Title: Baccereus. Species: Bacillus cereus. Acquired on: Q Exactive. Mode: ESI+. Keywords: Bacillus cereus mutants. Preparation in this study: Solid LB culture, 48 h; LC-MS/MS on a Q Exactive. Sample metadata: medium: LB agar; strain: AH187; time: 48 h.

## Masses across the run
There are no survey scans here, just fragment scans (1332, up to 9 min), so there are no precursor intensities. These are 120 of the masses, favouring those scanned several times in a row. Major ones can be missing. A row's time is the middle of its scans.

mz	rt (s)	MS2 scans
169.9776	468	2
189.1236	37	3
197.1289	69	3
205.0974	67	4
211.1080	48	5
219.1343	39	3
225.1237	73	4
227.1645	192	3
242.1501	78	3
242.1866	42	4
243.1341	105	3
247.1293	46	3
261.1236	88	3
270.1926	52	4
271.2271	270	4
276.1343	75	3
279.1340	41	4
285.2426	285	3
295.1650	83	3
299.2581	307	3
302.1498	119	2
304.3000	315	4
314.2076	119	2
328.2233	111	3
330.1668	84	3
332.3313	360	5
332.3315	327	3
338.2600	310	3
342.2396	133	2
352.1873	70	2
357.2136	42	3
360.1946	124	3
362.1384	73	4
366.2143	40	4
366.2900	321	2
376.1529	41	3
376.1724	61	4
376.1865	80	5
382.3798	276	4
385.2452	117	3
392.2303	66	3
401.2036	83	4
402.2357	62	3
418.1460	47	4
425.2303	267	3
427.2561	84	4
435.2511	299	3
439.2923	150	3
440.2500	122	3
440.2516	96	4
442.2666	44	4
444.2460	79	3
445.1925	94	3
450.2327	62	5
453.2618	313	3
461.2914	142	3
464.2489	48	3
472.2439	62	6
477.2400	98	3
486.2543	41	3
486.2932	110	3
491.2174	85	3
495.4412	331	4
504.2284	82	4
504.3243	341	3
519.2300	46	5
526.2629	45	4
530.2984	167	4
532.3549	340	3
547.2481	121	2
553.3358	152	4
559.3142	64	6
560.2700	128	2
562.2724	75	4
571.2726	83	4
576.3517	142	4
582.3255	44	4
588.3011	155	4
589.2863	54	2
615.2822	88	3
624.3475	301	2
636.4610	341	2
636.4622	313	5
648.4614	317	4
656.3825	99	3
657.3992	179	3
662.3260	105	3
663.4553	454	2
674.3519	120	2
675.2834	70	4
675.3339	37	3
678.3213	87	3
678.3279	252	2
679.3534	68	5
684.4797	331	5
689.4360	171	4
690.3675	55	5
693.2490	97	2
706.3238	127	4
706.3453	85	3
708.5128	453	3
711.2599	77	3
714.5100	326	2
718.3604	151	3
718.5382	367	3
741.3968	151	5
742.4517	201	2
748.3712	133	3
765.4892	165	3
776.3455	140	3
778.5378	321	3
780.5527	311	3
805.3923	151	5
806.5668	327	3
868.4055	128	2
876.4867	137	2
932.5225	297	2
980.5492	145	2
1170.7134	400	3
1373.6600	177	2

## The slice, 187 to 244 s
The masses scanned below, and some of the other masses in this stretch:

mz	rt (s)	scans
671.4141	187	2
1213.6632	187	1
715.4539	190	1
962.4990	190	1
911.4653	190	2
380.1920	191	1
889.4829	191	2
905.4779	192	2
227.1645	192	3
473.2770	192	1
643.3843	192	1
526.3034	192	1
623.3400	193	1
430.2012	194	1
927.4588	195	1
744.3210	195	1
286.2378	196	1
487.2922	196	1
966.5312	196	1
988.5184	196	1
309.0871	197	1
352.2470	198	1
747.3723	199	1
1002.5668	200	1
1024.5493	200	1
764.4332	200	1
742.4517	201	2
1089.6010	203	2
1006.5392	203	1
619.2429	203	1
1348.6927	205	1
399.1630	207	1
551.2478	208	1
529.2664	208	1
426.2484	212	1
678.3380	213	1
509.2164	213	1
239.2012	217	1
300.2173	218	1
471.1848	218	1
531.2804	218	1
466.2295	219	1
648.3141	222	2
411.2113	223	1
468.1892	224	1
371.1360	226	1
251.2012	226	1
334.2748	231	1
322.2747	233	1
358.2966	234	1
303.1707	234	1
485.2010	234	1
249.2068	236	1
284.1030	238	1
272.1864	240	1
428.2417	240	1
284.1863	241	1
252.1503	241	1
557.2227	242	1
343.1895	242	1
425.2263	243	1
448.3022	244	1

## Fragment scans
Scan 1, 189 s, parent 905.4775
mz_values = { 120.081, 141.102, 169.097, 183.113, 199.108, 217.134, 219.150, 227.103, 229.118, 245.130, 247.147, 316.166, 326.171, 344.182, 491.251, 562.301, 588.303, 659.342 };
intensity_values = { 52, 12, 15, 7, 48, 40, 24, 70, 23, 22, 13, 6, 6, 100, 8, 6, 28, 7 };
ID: Tentatively CC(NC(=O)C(NC(=O)C(N)Cc1ccccc1)C(C)C)C(=O)N1CCCC1C(=O)NC(Cc1ccccc1)C(=O)N1CCCC1C(=O)NC(CCC(=O)O)C(=O)NC(C(=O)O)C(C)C or a related isomer (C46H64N8O11, [M+H]+). Confidence 0.69. Likely class: Carboxylic acids and derivatives.
Annotated peaks: 120.081: C8H10N+ | 141.102: C7H13N2O+ | 169.097: C8H13N2O2+ | 183.113: C9H15N2O2+ | 199.108: C9H15N2O3+ | 217.134: C13H17N2O+ | 219.150: C13H19N2O+ | 227.103: C10H15N2O4+ | 229.118: C10H17N2O4+ | 247.147: C19H19+ | 316.166: C17H22N3O3+ | 326.171: C15H24N3O5+ | 588.303: C29H42N5O8+

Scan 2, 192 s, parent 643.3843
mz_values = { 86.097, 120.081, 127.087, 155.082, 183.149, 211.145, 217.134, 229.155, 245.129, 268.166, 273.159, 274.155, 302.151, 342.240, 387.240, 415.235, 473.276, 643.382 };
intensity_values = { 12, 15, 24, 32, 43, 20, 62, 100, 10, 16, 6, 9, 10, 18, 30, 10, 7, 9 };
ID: Tentatively CCC(C)C(NC(=O)C1CCCN1C(=O)C(Cc1ccccc1)NC(=O)C1CCCN1C(=O)CN)C(=O)NC(CC(C)C)C(=O)O or a related isomer (C33H50N6O7, [M+H]+). Confidence 0.51.
Annotated peaks: 86.097: C5H12N+ | 120.081: C8H10N+ | 127.087: C6H11N2O+ | 155.082: C7H11N2O2+ | 183.149: C10H19N2O+ | 211.145: C11H19N2O2+ | 217.134: C13H17N2O+ | 229.155: C11H21N2O3+ | 245.129: C14H17N2O2+ | 268.166: C13H22N3O3+ | 274.155: C15H20N3O2+ | 302.151: C16H20N3O3+ | 342.240: C17H32N3O4+ | 415.235: C22H31N4O4+ | 473.276: C25H37N4O5+ | 643.382: C33H51N6O7+ (precursor)

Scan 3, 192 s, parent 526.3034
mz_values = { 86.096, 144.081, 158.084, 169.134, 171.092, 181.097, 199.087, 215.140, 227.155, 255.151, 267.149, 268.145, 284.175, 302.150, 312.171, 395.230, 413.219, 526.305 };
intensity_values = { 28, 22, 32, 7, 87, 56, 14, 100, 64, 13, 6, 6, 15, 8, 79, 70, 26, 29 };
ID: Tentative composition C28H40N5O5+. Confidence 0.66.
Annotated peaks: 86.096: C5H12N+ | 144.081: C10H10N+ | 158.084: C10H10N2+• | 169.134: C9H17N2O+ | 171.092: C11H11N2+ | 181.097: C9H13N2O2+ | 199.087: C12H11N2O+ | 215.140: C10H19N2O3+ | 227.155: C15H19N2+ | 255.151: C16H19N2O+ | 267.149: C17H19N2O+ | 268.145: C16H18N3O+ | 284.175: C17H22N3O+ | 302.150: C16H20N3O3+ | 312.171: C18H22N3O2+ | 395.230: C19H31N4O5+ | 413.219: C22H29N4O4+ | 526.305: C28H40N5O5+ (precursor)
Ranked candidates for C28H39N5O5 [M+H]+: CC(C)CC1NC(C(=O)NCC(=O)N2CCCC2C(=O)NC(C(=O)O)C(C)C)Cc2c[nH]c3cccc1c23 (in silico) (11%) | other (89%)

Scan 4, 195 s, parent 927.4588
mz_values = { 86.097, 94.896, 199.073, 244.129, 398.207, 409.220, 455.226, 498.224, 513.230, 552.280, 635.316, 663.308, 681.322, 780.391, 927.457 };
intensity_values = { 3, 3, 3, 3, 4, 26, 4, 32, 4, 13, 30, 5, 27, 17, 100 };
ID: Appears at about the same time as scan 1, and together they fit one molecule, C46H64N8O11, as [M+H]+ there and [M+Na]+ here. Without that clue: Tentatively CC(NC(=O)C(N)C(C)C)C(=O)N1CCCC1C(=O)NC(Cc1ccccc1)C(=O)N1CCCC1C(=O)NC(CCC(=O)O)C(=O)NC(C(=O)NC(Cc1ccccc1)C(=O)O)C(C)C or a related isomer (C46H64N8O11, [M+Na]+). Confidence 0.51. Likely class: Carboxylic acids and derivatives. This ion alone may not settle the call.
Annotated peaks: 86.097: C5H12N+ | 927.457: C46H64N8NaO11+ (precursor)

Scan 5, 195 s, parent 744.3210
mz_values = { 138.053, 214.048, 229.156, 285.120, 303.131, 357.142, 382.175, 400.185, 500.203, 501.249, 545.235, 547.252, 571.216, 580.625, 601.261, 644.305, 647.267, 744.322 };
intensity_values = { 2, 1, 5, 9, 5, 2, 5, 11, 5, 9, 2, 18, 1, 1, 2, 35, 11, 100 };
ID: Likely formula C37H47N5O10 ([M+Na]+, ion C37H47N5NaO10+). Confidence 0.74.
Annotated peaks: 138.053: C5H9NNaO2+ | 285.120: C11H17N4O5+ | 571.216: C29H32N4NaO7+ | 644.305: C33H43N5NaO7+ | 647.267: C32H40N4NaO9+ (loss of C5H7NO) | 744.322: C37H47N5NaO10+ (precursor)

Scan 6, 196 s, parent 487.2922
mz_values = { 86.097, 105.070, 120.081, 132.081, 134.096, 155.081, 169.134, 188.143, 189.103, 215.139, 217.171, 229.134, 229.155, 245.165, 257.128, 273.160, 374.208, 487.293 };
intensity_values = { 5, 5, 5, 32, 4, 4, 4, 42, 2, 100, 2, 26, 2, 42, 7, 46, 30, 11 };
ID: Likely formula C26H38N4O5 ([M+H]+, ion C26H39N4O5+). Confidence 0.78.
Annotated peaks: 86.097: C5H12N+ | 105.070: C8H9+ | 120.081: C8H10N+ | 132.081: C9H10N+ | 169.134: C9H17N2O+ | 188.143: C13H18N+ | 215.139: C10H19N2O3+ | 229.134: C14H17N2O+ | 245.165: C15H21N2O+ | 257.128: C15H17N2O2+ | 273.160: C16H21N2O2+ | 374.208: C20H28N3O4+ | 487.293: C26H39N4O5+ (precursor)

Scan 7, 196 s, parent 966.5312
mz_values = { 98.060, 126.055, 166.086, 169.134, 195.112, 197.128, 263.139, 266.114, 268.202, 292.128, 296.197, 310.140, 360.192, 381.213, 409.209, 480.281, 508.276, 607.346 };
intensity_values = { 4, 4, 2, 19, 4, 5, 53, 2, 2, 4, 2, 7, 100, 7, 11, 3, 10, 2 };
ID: Likely formula C48H71N9O12 ([M+H]+, ion C48H72N9O12+). Confidence 0.73.
Annotated peaks: 98.060: C5H8NO+ | 126.055: C6H8NO2+ | 169.134: C9H17N2O+ | 197.128: C10H17N2O2+ | 263.139: C14H19N2O3+ | 310.140: C14H20N3O5+

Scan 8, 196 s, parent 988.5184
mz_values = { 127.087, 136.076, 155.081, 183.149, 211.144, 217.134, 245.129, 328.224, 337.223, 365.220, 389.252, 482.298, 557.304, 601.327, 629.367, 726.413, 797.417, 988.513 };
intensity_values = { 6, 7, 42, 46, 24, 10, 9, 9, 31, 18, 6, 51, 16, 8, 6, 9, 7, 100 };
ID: Tentative composition C48H71N9NaO12+. This ion alone may not settle the call. Confidence 0.73.
Annotated peaks: 127.087: C6H11N2O+ | 136.076: C8H10NO+ | 155.081: C7H11N2O2+ | 183.149: C10H19N2O+ | 211.144: C11H19N2O2+ | 217.134: C13H17N2O+ | 245.129: C14H17N2O2+ | 988.513: C48H71N9NaO12+ (precursor)

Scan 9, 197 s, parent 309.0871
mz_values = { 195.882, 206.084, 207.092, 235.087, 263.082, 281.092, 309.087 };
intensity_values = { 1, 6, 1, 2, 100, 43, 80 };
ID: [M+H]+ of C17H12N2O4, probably Flazin, O=C(O)c1cc2c([nH]c3ccccc32)c(-c2ccc(CO)o2)n1. Confidence 0.76.
Annotated peaks: 263.082: C16H11N2O2+ (loss of CH2O2) | 281.092: C16H13N2O3+ (loss of CO) | 309.087: C17H13N2O4+ (precursor)
Ranked candidates for C17H12N2O4 [M+H]+: Flazin, O=C(O)c1cc2c([nH]c3ccccc32)c(-c2ccc(CO)o2)n1 (76%) | other (24%)

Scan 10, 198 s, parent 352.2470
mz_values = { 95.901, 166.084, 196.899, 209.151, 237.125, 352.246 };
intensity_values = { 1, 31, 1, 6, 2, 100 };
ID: Tentative composition C18H35NNaO4+. Confidence 0.71.
Annotated peaks: 166.084: C7H13NNaO2+ | 209.151: C11H22NaO2+ | 352.246: C18H35NNaO4+ (precursor)
Ranked candidates for C18H35NO4 [M+Na]+: 2-amino-7-undecanoyloxyheptanoic acid, CCCCCCCCCCC(=O)OCCCCCC(N)C(=O)O (14%) | other (86%)

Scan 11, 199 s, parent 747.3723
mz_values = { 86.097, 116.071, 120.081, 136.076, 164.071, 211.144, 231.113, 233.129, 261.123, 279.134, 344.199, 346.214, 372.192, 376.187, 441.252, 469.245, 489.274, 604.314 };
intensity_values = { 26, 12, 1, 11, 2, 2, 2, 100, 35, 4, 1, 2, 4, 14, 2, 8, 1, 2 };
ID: Likely formula C39H50N6O9 ([M+H]+, ion C39H51N6O9+). Confidence 0.86.
Annotated peaks: 86.097: C5H12N+ | 116.071: C5H10NO2+ | 136.076: C8H10NO+ | 233.129: C13H17N2O2+ | 261.123: C14H17N2O3+ | 279.134: C14H19N2O4+ | 376.187: C19H26N3O5+

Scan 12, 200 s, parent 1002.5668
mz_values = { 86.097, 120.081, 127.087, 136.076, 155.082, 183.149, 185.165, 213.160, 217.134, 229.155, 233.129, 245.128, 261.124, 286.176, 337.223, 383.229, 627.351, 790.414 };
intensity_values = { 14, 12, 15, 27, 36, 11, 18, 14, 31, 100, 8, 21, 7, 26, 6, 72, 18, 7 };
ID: Likely formula C52H75N9O11 ([M+H]+, ion C52H76N9O11+). Confidence 0.82.
Annotated peaks: 86.097: C5H12N+ | 120.081: C8H10N+ | 127.087: C6H11N2O+ | 136.076: C8H10NO+ | 155.082: C7H11N2O2+ | 183.149: C10H19N2O+ | 185.165: C10H21N2O+ | 213.160: C11H21N2O2+ | 217.134: C13H17N2O+ | 229.155: C11H21N2O3+ | 233.129: C13H17N2O2+ | 245.128: C14H17N2O2+ | 261.124: C14H17N2O3+ | 286.176: C13H24N3O4+

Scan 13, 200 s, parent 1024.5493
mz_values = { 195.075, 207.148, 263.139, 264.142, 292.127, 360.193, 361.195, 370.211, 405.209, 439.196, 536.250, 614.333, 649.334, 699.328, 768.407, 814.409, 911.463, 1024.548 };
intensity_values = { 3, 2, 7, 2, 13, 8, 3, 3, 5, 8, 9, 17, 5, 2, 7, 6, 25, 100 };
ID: Elutes with scan 12, and together they fit one molecule, C52H75N9O11, as [M+H]+ there and [M+Na]+ here. The ion is then C52H75N9NaO11+.
Annotated peaks: 207.148: C10H20N2NaO+ | 263.139: C14H19N2O3+ | 1024.548: C52H75N9NaO11+ (precursor)

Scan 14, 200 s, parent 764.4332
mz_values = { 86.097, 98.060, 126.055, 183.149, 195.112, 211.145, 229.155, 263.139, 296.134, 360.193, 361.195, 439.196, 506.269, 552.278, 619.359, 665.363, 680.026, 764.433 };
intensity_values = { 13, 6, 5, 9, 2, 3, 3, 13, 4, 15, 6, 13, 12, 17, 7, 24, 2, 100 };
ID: Tentatively CCC(C)C(NC(=O)C(NC(=O)C1CCCN1C(=O)C(Cc1ccccc1)NC(=O)C1CCCN1C(=O)CN)C(C)CC)C(=O)NC(C(=O)O)C(C)C or a related isomer (C38H59N7O8, [M+Na]+). Confidence 0.52. Likely class: Polypeptides.
Annotated peaks: 86.097: C5H12N+ | 98.060: C5H8NO+ | 126.055: C6H8NO2+ | 183.149: C10H19N2O+ | 195.112: C10H15N2O2+ | 211.145: C11H19N2O2+ | 229.155: C11H21N2O3+ | 263.139: C14H19N2O3+ | 506.269: C21H37N7NaO6+ | 764.433: C38H59N7NaO8+ (precursor)
Ranked candidates for C38H59N7O8 [M+Na]+: CCC(C)C(NC(=O)C(NC(=O)C1CCCN1C(=O)C(Cc1ccccc1)NC(=O)C1CCCN1C(=O)CN)C(C)CC)C(=O)NC(C(=O)O)C(C)C (18%) | CCC(C)C(NC(=O)C1CCCN1C(=O)C(Cc1ccccc1)NC(=O)C1CCCN1C(=O)CN)C(=O)NC(CC(C)C)C(=O)NC(C(=O)O)C(C)C (6%) | other (76%)

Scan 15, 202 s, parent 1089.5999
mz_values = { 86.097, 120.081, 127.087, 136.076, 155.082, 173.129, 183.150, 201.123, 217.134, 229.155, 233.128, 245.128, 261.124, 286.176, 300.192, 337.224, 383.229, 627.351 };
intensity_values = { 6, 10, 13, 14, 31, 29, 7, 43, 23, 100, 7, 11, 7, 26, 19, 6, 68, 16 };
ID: Tentatively CCC(C)C(NC(=O)C1CCCN1C(=O)CNC(=O)C1CCCN1C(=O)C(Cc1ccccc1)NC(=O)C1CCCN1C(=O)C(Cc1ccc(O)cc1)NC(=O)C(NC(=O)C(CC(C)C)NC(=O)C(N)CO)C(C)C)C(=O)O or a related isomer (C55H80N10O13, [M+H]+). Confidence 0.51.
Annotated peaks: 86.097: C5H12N+ | 120.081: C8H10N+ | 127.087: C6H11N2O+ | 136.076: C8H10NO+ | 155.082: C7H11N2O2+ | 173.129: C8H17N2O2+ | 183.150: C10H19N2O+ | 201.123: C9H17N2O3+ | 217.134: C13H17N2O+ | 229.155: C11H21N2O3+ | 233.128: C13H17N2O2+ | 245.128: C14H17N2O2+ | 261.124: C14H17N2O3+ | 286.176: C13H24N3O4+ | 300.192: C14H26N3O4+

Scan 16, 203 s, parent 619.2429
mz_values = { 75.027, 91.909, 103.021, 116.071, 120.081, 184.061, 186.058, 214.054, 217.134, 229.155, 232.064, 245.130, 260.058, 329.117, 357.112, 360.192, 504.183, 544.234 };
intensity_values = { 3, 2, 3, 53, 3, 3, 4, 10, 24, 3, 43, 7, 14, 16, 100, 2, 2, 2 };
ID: Tentative composition C29H39N4O9S+. Confidence 0.69.
Annotated peaks: 116.071: C5H10NO2+ | 214.054: C9H12NO3S+ | 217.134: C13H17N2O+ | 232.064: C9H14NO4S+ | 260.058: C10H14NO5S+ | 357.112: C15H21N2O6S+

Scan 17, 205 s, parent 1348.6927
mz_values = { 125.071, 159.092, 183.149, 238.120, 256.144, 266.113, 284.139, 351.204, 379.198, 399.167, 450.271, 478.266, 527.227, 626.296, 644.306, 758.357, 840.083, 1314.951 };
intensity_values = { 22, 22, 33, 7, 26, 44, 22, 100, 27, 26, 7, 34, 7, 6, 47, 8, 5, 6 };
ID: Tentative composition C63H94N15O18+. Confidence 0.61.
Annotated peaks: 125.071: C6H9N2O+ | 159.092: C10H11N2+ | 183.149: C10H19N2O+ | 256.144: C15H18N3O+ | 266.113: C12H16N3O4+ | 284.139: C16H18N3O2+

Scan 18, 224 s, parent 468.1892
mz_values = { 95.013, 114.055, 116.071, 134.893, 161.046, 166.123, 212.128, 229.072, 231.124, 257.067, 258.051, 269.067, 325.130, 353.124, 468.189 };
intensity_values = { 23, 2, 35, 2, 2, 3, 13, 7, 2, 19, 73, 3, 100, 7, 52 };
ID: Small ions: 116.071 C5H10NO2+, 95.013 C5H3O2+.

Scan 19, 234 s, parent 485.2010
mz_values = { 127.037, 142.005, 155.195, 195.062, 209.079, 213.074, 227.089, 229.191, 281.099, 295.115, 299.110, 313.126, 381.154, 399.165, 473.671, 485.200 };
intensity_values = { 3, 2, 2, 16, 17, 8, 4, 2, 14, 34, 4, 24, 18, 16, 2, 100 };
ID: Likely formula C21H34O11 ([M+Na]+, ion C21H34NaO11+). Confidence 1.00. Likely class: Carboxylic acids and derivatives.
Annotated peaks: 127.037: C4H8NaO3+ | 209.079: C9H14NaO4+ | 213.074: C8H14NaO5+ | 227.089: C9H16NaO5+ | 281.099: C12H18NaO6+ | 295.115: C13H20NaO6+ | 299.110: C12H20NaO7+ | 313.126: C13H22NaO7+ | 381.154: C19H25O8+ | 399.165: C19H27O9+ | 485.200: C21H34NaO11+ (precursor)
Ranked candidates for C21H34O11 [M+Na]+: COC(=O)CC(C)OC(=O)CC(C)OC(=O)CC(C)OC(=O)CC(C)OC(=O)CC(C)O (in silico) (20%) | other (80%)

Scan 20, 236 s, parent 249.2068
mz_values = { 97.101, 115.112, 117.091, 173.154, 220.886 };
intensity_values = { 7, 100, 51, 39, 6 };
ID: Likely formula C13H28O4 ([M+H]+, ion C13H29O4+). Confidence 0.99. Likely class: Organooxygen compounds.
Annotated peaks: 97.101: C7H13+ | 115.112: C7H15O+ | 117.091: C6H13O2+ | 173.154: C10H21O2+ (loss of C3H8O2)

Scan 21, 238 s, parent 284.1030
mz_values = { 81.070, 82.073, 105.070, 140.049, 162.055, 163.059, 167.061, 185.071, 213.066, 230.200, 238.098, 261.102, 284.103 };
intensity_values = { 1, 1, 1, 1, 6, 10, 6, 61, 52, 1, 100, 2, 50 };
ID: Likely formula C15H13N3O3 ([M+H]+, ion C15H14N3O3+). Confidence 1.00.
Annotated peaks: 162.055: C9H8NO2+ | 167.061: C11H7N2+ | 185.071: C11H9N2O+ (loss of C4H5NO2) | 213.066: C12H9N2O2+ (loss of C3H5NO) | 238.098: C14H12N3O+ (loss of CH2O2) | 284.103: C15H14N3O3+ (precursor)
Ranked candidates for C15H13N3O3 [M+H]+: 2-(9H-pyrido[3,4-b]indole-3-carbonylamino)propanoic acid, CC(NC(=O)c1cc2c(cn1)[nH]c1ccccc12)C(=O)O (29%) | CC(NC(=O)c1nccc2c1[nH]c1ccccc12)C(=O)O (in silico) (15%) | other (56%)

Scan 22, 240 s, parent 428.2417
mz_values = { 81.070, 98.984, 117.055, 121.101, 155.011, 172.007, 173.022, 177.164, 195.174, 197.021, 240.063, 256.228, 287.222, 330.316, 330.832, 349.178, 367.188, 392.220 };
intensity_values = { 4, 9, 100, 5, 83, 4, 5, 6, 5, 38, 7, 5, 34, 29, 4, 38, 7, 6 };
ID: Precursor loses C2H8NO4P to 287.222. Small ions: 117.055 C5H9O3+. Formula candidates: C18H39NO8P+, score 0.23.

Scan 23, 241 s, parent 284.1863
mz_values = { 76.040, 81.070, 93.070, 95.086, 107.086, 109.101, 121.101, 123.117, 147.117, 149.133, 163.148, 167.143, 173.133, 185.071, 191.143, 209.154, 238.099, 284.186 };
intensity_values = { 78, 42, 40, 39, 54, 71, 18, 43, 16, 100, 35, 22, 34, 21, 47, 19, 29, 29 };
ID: Ion formula C15H26NO4+; adduct and structure open. Confidence 1.00.
Annotated peaks: 76.040: C2H6NO2+ | 81.070: C6H9+ | 93.070: C7H9+ | 95.086: C7H11+ | 107.086: C8H11+ | 109.101: C8H13+ | 121.101: C9H13+ | 123.117: C9H15+ | 147.117: C11H15+ | 149.133: C11H17+ | 163.148: C12H19+ | 167.143: C11H19O+ | 173.133: C13H17+ | 191.143: C13H19O+ (loss of C2H7NO3) | 209.154: C13H21O2+ (loss of C2H5NO2) | 284.186: C15H26NO4+ (precursor)

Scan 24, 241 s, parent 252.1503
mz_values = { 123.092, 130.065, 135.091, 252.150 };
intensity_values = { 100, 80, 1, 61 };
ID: Likely formula C16H17N3 ([M+H]+, ion C16H18N3+). Confidence 0.99. Likely class: Indoles and derivatives.
Annotated peaks: 123.092: C7H11N2+ | 130.065: C9H8N+ | 252.150: C16H18N3+ (precursor)

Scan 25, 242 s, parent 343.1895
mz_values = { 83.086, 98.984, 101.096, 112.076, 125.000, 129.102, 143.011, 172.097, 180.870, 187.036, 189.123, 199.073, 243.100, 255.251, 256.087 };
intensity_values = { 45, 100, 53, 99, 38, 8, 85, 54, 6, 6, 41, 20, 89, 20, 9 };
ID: Ion formula C14H32O7P+; adduct and structure open. Confidence 0.99. Likely class: Organic phosphoric acids and derivatives.
Annotated peaks: 83.086: C6H11+ | 98.984: H4O4P+ | 101.096: C6H13O+ | 125.000: C2H6O4P+ | 143.011: C2H8O5P+ | 187.036: C4H12O6P+ | 199.073: C6H16O5P+ | 243.100: C8H20O6P+

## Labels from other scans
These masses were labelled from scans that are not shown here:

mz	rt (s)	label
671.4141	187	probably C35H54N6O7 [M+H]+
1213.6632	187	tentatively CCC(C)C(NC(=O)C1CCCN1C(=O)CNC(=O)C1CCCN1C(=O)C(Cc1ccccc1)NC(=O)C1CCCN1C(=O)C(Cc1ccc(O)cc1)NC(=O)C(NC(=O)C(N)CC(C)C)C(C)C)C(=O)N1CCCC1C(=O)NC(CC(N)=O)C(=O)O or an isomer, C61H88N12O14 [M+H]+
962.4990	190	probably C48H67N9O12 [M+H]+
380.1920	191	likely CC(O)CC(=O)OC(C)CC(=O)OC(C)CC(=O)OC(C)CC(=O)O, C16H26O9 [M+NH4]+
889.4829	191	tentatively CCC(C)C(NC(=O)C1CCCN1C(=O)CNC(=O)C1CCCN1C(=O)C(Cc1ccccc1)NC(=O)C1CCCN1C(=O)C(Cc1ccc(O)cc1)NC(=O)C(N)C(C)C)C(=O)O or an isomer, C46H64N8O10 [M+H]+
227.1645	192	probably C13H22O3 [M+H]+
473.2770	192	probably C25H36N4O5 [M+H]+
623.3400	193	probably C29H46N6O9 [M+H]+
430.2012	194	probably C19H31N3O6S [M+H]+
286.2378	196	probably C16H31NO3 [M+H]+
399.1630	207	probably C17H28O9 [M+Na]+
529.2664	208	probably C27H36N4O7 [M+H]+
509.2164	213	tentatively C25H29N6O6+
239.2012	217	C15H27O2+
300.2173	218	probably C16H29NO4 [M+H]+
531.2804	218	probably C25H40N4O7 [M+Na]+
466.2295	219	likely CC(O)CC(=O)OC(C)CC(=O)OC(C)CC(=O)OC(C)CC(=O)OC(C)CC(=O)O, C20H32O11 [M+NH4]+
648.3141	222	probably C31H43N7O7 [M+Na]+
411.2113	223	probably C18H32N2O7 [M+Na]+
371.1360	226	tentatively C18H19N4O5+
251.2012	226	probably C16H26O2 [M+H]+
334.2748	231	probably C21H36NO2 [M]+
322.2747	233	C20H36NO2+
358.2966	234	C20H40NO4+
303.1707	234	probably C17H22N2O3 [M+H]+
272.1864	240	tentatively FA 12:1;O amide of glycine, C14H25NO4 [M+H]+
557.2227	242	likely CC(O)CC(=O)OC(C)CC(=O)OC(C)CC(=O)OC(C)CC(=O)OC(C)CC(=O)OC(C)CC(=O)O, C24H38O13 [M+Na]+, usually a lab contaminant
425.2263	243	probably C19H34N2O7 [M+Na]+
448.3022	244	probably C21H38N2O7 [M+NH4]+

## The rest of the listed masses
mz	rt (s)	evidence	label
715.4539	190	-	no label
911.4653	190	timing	probably [M+Na]+ of the molecule that gives 889.4829 (C46H64N8O10)
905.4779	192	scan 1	tentatively CC(NC(=O)C(NC(=O)C(N)Cc1ccccc1)C(C)C)C(=O)N1CCCC1C(=O)NC(Cc1ccccc1)C(=O)N1CCCC1C(=O)NC(CCC(=O)O)C(=O)NC(C(=O)O)C(C)C or an isomer, C46H64N8O11 [M+H]+
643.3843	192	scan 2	tentatively CCC(C)C(NC(=O)C1CCCN1C(=O)C(Cc1ccccc1)NC(=O)C1CCCN1C(=O)CN)C(=O)NC(CC(C)C)C(=O)O or an isomer, C33H50N6O7 [M+H]+
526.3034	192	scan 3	tentatively C28H40N5O5+
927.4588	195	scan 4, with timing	tentatively CC(NC(=O)C(N)C(C)C)C(=O)N1CCCC1C(=O)NC(Cc1ccccc1)C(=O)N1CCCC1C(=O)NC(CCC(=O)O)C(=O)NC(C(=O)NC(Cc1ccccc1)C(=O)O)C(C)C or an isomer, C46H64N8O11 [M+Na]+, though it may just be [M+Na]+ of the molecule that gives 905.4779 (C46H64N8O11)
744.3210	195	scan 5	probably C37H47N5O10 [M+Na]+
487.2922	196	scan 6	probably C26H38N4O5 [M+H]+
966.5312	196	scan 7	probably C48H71N9O12 [M+H]+
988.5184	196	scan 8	tentatively C48H71N9NaO12+
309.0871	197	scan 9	likely Flazin, C17H12N2O4 [M+H]+
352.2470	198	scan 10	tentatively C18H35NNaO4+
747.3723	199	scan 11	probably C39H50N6O9 [M+H]+
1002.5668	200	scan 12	probably C52H75N9O11 [M+H]+
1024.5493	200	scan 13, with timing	probably [M+Na]+ of the molecule that gives 1002.5668 (C52H75N9O11)
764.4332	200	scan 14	tentatively CCC(C)C(NC(=O)C(NC(=O)C1CCCN1C(=O)C(Cc1ccccc1)NC(=O)C1CCCN1C(=O)CN)C(C)CC)C(=O)NC(C(=O)O)C(C)C or an isomer, C38H59N7O8 [M+Na]+
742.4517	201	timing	probably [M+H]+ of the molecule that gives 764.4332 (C38H59N7O8)
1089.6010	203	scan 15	tentatively CCC(C)C(NC(=O)C1CCCN1C(=O)CNC(=O)C1CCCN1C(=O)C(Cc1ccccc1)NC(=O)C1CCCN1C(=O)C(Cc1ccc(O)cc1)NC(=O)C(NC(=O)C(CC(C)C)NC(=O)C(N)CO)C(C)C)C(=O)O or an isomer, C55H80N10O13 [M+H]+
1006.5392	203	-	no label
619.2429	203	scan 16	tentatively C29H39N4O9S+
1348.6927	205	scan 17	tentatively C63H94N15O18+
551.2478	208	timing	probably [M+Na]+ of the molecule that gives 529.2664 (C27H36N4O7)
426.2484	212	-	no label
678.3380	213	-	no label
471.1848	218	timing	probably [M+Na]+ of the molecule that gives 466.2295 (C20H32O11)
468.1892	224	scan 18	no label
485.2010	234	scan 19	probably C21H34O11 [M+Na]+
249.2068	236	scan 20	probably C13H28O4 [M+H]+
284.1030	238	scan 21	probably C15H13N3O3 [M+H]+
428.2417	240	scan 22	no label
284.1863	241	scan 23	C15H26NO4+
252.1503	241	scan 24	probably C16H17N3 [M+H]+
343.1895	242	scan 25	C14H32O7P+

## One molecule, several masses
- At 191 s, 2 masses probably come from one molecule, tentatively CCC(C)C(NC(=O)C1CCCN1C(=O)CNC(=O)C1CCCN1C(=O)C(Cc1ccccc1)NC(=O)C1CCCN1C(=O)C(Cc1ccc(O)cc1)NC(=O)C(N)C(C)C)C(=O)O or an isomer (C46H64N8O10): 889.4829 [M+H]+ and 911.4653 [M+Na]+.
- At 200 s, 2 masses probably come from one molecule, C52H75N9O11: 1002.5668 [M+H]+ and 1024.5493 [M+Na]+.
- At 200 s, 2 masses probably come from one molecule, tentatively CCC(C)C(NC(=O)C(NC(=O)C1CCCN1C(=O)C(Cc1ccccc1)NC(=O)C1CCCN1C(=O)CN)C(C)CC)C(=O)NC(C(=O)O)C(C)C or an isomer (C38H59N7O8): 764.4332 [M+Na]+ and 742.4517 [M+H]+.
- At 208 s, 2 masses probably come from one molecule, C27H36N4O7: 529.2664 [M+H]+ and 551.2478 [M+Na]+.
- At 219 s, 2 masses probably come from one molecule, likely CC(O)CC(=O)OC(C)CC(=O)OC(C)CC(=O)OC(C)CC(=O)OC(C)CC(=O)O (C20H32O11): 466.2295 [M+NH4]+ and 471.1848 [M+Na]+.